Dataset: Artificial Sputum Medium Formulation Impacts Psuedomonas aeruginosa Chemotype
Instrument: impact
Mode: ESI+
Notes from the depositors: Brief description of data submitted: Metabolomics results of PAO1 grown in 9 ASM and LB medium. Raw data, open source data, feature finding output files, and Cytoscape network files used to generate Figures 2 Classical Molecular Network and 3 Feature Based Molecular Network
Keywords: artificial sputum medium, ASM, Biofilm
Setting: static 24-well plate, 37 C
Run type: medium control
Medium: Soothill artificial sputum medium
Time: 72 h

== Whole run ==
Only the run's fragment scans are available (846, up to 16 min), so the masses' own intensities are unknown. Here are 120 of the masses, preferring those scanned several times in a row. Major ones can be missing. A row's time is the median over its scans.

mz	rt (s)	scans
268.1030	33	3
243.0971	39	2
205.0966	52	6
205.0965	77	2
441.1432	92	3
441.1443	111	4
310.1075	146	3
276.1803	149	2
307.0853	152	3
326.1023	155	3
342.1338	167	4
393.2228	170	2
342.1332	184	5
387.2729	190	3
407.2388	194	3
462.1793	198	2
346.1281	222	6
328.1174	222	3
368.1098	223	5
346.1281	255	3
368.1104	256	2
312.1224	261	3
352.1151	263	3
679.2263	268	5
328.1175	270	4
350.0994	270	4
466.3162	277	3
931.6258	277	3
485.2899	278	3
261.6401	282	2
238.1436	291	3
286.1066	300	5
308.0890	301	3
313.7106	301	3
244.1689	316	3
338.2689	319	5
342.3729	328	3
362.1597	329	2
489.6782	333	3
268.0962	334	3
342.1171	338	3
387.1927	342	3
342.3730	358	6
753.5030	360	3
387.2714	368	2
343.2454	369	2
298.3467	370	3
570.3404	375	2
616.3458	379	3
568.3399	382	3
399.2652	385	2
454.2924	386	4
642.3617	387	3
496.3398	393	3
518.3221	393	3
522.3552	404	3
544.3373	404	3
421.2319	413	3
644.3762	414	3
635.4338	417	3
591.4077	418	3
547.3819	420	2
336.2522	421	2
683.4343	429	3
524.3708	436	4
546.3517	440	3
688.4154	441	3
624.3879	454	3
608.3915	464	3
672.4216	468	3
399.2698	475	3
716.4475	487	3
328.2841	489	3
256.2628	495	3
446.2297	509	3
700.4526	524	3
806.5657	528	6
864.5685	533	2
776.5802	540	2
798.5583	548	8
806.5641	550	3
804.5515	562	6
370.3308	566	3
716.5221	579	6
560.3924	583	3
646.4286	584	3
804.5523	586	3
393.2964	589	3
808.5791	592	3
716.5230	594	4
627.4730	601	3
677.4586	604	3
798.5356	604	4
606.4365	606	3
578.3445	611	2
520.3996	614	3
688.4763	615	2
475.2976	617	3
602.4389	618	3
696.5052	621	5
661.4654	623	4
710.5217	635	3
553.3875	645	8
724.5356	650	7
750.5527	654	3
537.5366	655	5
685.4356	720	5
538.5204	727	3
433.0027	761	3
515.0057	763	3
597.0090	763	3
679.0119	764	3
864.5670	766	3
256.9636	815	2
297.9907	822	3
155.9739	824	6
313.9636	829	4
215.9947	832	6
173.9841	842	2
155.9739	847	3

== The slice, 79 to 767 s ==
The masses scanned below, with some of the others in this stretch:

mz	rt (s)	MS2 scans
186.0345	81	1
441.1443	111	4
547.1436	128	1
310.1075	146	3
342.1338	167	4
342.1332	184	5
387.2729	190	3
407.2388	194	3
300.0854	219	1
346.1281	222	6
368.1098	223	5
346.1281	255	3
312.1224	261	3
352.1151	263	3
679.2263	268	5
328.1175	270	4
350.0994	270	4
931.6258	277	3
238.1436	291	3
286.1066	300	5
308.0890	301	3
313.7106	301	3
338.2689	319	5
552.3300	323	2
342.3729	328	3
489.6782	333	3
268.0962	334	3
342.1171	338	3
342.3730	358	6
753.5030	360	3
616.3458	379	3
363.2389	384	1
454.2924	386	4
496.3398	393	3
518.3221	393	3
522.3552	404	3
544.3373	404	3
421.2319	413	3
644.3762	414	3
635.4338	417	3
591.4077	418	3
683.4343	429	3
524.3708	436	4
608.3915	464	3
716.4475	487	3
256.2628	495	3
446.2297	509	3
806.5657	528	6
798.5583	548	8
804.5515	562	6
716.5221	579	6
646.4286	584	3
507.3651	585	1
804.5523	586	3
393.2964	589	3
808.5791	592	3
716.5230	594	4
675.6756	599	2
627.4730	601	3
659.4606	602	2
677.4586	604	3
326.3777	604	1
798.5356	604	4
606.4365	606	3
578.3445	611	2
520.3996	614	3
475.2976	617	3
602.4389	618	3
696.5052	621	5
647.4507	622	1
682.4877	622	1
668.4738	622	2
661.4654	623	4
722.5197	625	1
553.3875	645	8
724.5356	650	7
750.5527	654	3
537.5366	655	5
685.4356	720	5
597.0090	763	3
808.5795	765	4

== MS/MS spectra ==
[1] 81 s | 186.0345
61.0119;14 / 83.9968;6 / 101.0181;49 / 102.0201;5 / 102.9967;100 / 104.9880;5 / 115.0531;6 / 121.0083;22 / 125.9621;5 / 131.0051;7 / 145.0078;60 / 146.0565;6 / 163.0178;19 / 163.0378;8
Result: Tentative composition C14H4N+. Possibly formed in the source. Much of the strong signal is not assigned to this ion.

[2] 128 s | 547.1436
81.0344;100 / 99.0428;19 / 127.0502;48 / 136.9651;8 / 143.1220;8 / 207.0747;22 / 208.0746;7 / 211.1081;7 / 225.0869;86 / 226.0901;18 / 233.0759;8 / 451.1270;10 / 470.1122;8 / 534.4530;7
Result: C20H28N4O12P+; most likely C20H27N4O12P as [M+H]+. No structure assigned.
Ranked candidates for C20H27N4O12P [M+H]+: 45% Cc1cn(C2CC(O)C(COP(=O)(O)OC3CC(n4cc(C)c(=O)[nH]c4=O)OC3CO)O2)c(=O)[nH]c1=O; 20% Cc1cn(C2CC(OP(=O)(O)OC3CC(n4cc(C)c(=O)[nH]c4=O)OC3CO)C(CO)O2)c(=O)[nH]c1=O; 3% Cc1cn2c(=O)nc1C1N(C(=O)NC(=O)C1(C)O)C1CC(OP(=O)(O)OCC3OC2CC3O)C(CO)O1; 32% none of these

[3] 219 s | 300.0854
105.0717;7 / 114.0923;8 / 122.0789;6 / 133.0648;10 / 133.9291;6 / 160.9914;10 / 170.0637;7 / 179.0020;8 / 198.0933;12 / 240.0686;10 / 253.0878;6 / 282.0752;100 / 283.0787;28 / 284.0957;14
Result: Neutral losses: H2O to 282.0752. Tentative composition C16H14NO5+. This scan alone may not settle the call.

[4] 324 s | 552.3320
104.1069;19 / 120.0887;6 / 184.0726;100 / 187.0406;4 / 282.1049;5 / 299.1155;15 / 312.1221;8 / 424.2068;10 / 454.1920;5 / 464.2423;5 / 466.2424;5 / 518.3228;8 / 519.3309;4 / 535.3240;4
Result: Assigned ions: 464.2423 C21H39NO8P+, 424.2068 C18H35NO8P+, 104.1069 C5H14NO+. Tentatively the lipid LPC 18:2;O2 (C26H50NO9P, [M+H]+).

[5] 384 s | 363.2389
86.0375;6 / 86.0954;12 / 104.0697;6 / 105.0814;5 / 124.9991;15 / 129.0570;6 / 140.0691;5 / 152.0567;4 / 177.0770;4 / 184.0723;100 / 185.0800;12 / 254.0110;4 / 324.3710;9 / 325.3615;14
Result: Low-mass fragments fit 104.0697 C4H10NO2+, 86.0954 C5H12N+. Ranked ion formulas (unconfirmed): C19H31N4O3+ 0.11.

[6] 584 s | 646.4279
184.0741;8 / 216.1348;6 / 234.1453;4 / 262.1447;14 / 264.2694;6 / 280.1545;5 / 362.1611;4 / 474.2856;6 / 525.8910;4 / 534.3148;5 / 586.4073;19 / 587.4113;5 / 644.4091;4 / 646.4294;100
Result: Neutral losses: C2H4O2 to 586.4073.

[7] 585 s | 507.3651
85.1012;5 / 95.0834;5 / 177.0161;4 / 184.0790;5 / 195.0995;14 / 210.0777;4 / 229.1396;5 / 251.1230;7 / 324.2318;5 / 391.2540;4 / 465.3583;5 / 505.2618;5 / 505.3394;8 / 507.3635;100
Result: Assigned product ions: 465.3583 C28H49O5+, 229.1396 C10H22NaO4+, 195.0995 C9H16NaO3+. Tentative composition C28H52NaO6+.

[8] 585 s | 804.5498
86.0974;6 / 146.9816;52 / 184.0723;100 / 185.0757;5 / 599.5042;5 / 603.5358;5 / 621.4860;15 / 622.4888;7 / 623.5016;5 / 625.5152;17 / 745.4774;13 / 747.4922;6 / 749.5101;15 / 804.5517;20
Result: Neutral losses: C3H9N to 745.4774. Probably PC 38:7, C46H78NO8P, as [M+H]+.

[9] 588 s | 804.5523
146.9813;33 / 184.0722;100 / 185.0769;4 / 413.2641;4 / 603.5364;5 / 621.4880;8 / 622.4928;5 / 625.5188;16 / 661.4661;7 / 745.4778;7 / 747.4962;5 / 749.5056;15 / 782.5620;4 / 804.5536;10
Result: Probably PC 38:7, C46H78NO8P, as [M+H]+.

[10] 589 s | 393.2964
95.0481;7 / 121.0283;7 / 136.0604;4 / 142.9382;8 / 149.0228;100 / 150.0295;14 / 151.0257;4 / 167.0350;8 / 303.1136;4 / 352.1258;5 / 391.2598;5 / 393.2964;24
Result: Composition C22H42NaO4+; not identified further. This scan alone may not settle the call.

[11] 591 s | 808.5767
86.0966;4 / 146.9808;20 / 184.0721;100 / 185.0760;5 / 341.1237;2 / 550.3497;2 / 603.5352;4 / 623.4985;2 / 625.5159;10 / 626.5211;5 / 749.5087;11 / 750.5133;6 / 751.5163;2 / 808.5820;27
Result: Tentatively the lipid PC 38:6 (C46H80NO8P, [M+H]+). What was isolated is the M+2 isotope of that ion.

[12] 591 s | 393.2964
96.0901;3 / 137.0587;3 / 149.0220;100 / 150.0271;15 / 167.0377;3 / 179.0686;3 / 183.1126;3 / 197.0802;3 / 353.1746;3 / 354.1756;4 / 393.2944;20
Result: Composition C22H42NaO4+; not identified further. This scan alone may not settle the call.

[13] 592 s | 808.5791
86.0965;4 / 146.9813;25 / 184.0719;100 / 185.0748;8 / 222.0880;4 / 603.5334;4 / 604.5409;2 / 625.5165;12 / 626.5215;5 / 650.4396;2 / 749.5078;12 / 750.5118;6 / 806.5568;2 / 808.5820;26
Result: Neutral losses: C3H9N to 749.5078. Tentative composition C46H83NO8P+. This scan alone may not settle the call.

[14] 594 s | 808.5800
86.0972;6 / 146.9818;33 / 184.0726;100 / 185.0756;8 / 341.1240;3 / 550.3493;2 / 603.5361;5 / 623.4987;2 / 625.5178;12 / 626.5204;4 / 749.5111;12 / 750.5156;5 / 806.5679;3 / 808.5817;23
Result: Tentatively the lipid PC 38:6 (C46H80NO8P, [M+H]+). What was isolated is the M+2 isotope of that ion.

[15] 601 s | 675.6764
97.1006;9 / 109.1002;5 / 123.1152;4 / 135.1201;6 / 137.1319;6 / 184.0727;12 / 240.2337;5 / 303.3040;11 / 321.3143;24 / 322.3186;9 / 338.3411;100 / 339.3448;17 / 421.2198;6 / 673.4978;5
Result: Tentative composition C44H87N2O2+.

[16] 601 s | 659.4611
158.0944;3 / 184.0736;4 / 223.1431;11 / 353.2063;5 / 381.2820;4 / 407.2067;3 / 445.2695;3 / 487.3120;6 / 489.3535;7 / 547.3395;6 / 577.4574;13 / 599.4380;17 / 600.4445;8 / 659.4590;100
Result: Neutral losses: C2H4O2 to 599.4380.

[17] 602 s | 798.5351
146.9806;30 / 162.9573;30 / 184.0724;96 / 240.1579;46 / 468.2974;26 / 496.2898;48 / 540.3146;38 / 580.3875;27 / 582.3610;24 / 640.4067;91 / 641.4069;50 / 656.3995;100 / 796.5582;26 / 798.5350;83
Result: Unassigned.

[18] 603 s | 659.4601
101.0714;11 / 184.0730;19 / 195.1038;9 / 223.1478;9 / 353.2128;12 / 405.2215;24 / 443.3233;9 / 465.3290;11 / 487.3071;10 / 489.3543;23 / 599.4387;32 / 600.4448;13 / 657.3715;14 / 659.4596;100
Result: Neutral losses: C2H4O2 to 599.4387. Low-mass fragments fit 101.0714 C4H9N2O+.

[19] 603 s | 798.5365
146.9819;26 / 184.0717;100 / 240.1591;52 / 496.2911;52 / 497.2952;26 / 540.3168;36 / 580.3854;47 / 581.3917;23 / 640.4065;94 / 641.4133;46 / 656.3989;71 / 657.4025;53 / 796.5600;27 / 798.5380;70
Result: No confident match or formula.

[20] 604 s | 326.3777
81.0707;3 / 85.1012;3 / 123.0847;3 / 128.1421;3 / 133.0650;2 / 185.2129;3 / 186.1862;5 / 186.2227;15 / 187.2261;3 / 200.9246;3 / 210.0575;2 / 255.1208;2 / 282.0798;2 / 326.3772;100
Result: Tentative composition C22H48N+.

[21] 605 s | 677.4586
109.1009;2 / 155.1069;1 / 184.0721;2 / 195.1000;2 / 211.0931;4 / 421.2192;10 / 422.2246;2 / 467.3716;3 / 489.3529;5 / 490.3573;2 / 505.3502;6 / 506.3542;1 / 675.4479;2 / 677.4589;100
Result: Assigned product ions: 489.3529 C28H50NaO5+, 421.2192 C21H34NaO7+, 211.0931 C9H16NaO4+, 155.1069 C9H15O2+, 109.1009 C8H13+. Tentative composition C37H66NaO9+.

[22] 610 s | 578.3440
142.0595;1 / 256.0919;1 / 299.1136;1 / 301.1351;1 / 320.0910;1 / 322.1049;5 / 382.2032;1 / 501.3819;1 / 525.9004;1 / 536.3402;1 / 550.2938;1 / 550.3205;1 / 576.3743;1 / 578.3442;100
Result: Tentative composition C33H49NNaO6+. This scan alone may not settle the call.

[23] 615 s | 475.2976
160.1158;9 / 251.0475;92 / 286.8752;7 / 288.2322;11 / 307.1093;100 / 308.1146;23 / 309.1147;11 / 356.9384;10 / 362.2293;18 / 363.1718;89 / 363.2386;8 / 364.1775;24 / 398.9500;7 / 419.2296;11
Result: Fragment formulas: 363.1718 C20H28O4P+, 307.1093 C16H20O4P+. [M+H]+ of C28H43O4P; best candidate, uncertain: bis(2,4-ditert-butylphenyl) hydrogen phosphate, CC(C)(C)c1ccc(OP(=O)(O)Oc2ccc(C(C)(C)C)cc2C(C)(C)C)c(C(C)(C)C)c1. Likely class: Organic phosphoric acids and derivatives.
Ranked candidates for C28H43O4P [M+H]+: 67% bis(2,4-ditert-butylphenyl) hydrogen phosphate, CC(C)(C)c1ccc(OP(=O)(O)Oc2ccc(C(C)(C)C)cc2C(C)(C)C)c(C(C)(C)C)c1; 33% none of these

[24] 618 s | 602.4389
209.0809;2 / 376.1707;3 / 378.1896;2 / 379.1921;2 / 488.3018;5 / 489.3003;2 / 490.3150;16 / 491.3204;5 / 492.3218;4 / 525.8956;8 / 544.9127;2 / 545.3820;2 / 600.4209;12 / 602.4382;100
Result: Tentative composition C34H61NNaO6+.

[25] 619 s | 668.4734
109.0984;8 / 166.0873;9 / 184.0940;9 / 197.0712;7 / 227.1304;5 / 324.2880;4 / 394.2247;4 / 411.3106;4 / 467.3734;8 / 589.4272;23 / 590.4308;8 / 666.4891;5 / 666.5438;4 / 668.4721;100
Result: Unassigned.

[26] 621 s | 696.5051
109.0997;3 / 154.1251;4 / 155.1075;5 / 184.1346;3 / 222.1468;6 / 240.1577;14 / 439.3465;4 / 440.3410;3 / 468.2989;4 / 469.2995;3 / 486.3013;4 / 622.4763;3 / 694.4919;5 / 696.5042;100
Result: Tentative composition C39H70NO9+. This scan alone may not settle the call.

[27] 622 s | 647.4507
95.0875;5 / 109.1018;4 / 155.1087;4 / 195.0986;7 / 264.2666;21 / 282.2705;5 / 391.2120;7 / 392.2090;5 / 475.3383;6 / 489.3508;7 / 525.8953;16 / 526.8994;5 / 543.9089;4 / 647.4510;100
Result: Low-mass fragments fit 109.1018 C8H13+.

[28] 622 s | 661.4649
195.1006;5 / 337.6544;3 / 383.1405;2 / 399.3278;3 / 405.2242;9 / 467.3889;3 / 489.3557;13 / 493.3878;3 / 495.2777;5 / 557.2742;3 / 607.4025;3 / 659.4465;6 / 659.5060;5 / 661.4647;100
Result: Fragment formulas: 405.2242 C21H34NaO6+, 195.1006 C11H15O3+. Tentative composition C37H66NaO8+.

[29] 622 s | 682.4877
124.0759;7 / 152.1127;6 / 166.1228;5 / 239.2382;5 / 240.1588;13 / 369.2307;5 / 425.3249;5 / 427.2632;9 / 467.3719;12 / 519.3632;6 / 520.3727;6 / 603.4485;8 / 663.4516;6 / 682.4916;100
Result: Low-mass fragments fit 166.1228 C10H16NO+, 124.0759 C7H10NO+.

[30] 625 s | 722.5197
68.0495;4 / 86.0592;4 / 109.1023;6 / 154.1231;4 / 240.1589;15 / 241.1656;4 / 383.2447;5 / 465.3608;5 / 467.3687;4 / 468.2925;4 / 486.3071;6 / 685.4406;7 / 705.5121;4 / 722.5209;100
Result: Low-mass fragments fit 154.1231 C9H16NO+, 86.0592 C4H8NO+, 68.0495 C4H6N+.

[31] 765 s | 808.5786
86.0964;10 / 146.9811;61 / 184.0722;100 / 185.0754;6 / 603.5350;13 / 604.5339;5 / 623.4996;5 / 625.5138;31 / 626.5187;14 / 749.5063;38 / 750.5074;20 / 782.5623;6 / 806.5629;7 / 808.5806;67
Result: Neutral losses: C3H9N to 749.5063. Tentatively the lipid PC 38:6 (C46H80NO8P, [M+H]+). What was isolated is the M+2 isotope of that ion.

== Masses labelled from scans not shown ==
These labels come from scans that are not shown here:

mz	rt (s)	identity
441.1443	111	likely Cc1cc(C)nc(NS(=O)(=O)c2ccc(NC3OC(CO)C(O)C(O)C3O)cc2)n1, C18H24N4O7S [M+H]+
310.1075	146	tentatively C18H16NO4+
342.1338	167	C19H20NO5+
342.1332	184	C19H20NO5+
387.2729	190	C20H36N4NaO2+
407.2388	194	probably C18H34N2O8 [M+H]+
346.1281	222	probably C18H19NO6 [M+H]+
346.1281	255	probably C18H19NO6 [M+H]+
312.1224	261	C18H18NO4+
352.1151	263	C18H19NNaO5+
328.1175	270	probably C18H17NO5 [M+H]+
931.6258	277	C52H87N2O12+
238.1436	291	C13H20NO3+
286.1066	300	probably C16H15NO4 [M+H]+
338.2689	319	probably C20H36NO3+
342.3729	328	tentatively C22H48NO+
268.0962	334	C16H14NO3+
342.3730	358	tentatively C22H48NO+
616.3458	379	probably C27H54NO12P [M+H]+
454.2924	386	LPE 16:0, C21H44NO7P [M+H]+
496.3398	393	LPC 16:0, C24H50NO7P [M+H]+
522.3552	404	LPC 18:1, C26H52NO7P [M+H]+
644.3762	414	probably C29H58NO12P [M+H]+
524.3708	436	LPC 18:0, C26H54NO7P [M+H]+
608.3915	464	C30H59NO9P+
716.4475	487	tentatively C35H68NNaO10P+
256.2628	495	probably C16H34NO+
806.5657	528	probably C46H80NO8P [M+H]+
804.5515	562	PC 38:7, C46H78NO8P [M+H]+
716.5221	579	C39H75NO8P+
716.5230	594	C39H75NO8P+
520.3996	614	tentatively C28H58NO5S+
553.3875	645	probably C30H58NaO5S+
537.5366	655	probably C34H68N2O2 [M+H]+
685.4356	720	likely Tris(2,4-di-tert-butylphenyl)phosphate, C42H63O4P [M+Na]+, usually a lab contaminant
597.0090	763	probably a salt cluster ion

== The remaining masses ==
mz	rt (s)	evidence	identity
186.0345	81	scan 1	tentatively C14H4N+ (the spectrum may be mixed)
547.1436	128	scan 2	probably C20H27N4O12P [M+H]+
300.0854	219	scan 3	tentatively C16H14NO5+
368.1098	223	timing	probably [M+Na]+ of the molecule that gives 346.1281 (C18H19NO6)
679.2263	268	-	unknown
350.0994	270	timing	probably [M+Na]+ of the molecule that gives 328.1175 (C18H17NO5)
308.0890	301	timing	probably [M+Na]+ of the molecule that gives 286.1066 (C16H15NO4)
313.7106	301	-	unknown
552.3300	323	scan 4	tentatively LPC 18:2;O2, C26H50NO9P [M+H]+
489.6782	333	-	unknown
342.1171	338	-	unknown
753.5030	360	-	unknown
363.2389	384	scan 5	unknown
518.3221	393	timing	probably [M+Na]+ of the molecule that gives 496.3398 (LPC 16:0)
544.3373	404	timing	probably [M+Na]+ of the molecule that gives 522.3552 (LPC 18:1)
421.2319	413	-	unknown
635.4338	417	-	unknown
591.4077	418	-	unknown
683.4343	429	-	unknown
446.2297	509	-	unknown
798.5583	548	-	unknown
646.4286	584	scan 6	unknown
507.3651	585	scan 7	tentatively C28H52NaO6+
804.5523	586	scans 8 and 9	likely PC 38:7, C46H78NO8P [M+H]+
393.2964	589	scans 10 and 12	probably C22H42NaO4+
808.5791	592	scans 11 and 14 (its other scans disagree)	perhaps an isotope peak of C46H81NO8P+
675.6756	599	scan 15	tentatively C44H87N2O2+
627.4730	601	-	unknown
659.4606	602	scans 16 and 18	unknown
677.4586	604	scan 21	tentatively C37H66NaO9+
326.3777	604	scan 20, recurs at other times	tentatively C22H48N+ (perhaps background, or a peak's tail)
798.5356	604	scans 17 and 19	unknown
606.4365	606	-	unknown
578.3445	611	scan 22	tentatively C33H49NNaO6+
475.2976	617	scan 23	tentatively bis(2,4-ditert-butylphenyl) hydrogen phosphate, C28H43O4P [M+H]+, usually a lab contaminant
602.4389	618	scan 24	tentatively C34H61NNaO6+
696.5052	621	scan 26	tentatively C39H70NO9+
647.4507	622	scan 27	unknown
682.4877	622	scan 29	unknown
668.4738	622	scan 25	unknown
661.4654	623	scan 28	tentatively C37H66NaO8+
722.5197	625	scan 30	unknown
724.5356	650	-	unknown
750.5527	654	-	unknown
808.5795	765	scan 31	perhaps an isotope peak of C46H81NO8P+

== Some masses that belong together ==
- At 222 s, 2 masses probably come from one molecule, C18H19NO6: 346.1281 [M+H]+ and 368.1098 [M+Na]+.
- At 270 s, 2 masses probably come from one molecule, C18H17NO5: 328.1175 [M+H]+ and 350.0994 [M+Na]+.
- At 300 s, 2 masses probably come from one molecule, C16H15NO4: 286.1066 [M+H]+ and 308.0890 [M+Na]+.
- At 393 s, 2 masses probably come from one molecule, LPC 16:0 (C24H50NO7P): 496.3398 [M+H]+ and 518.3221 [M+Na]+.
- At 404 s, 2 masses probably come from one molecule, LPC 18:1 (C26H52NO7P): 522.3552 [M+H]+ and 544.3373 [M+Na]+.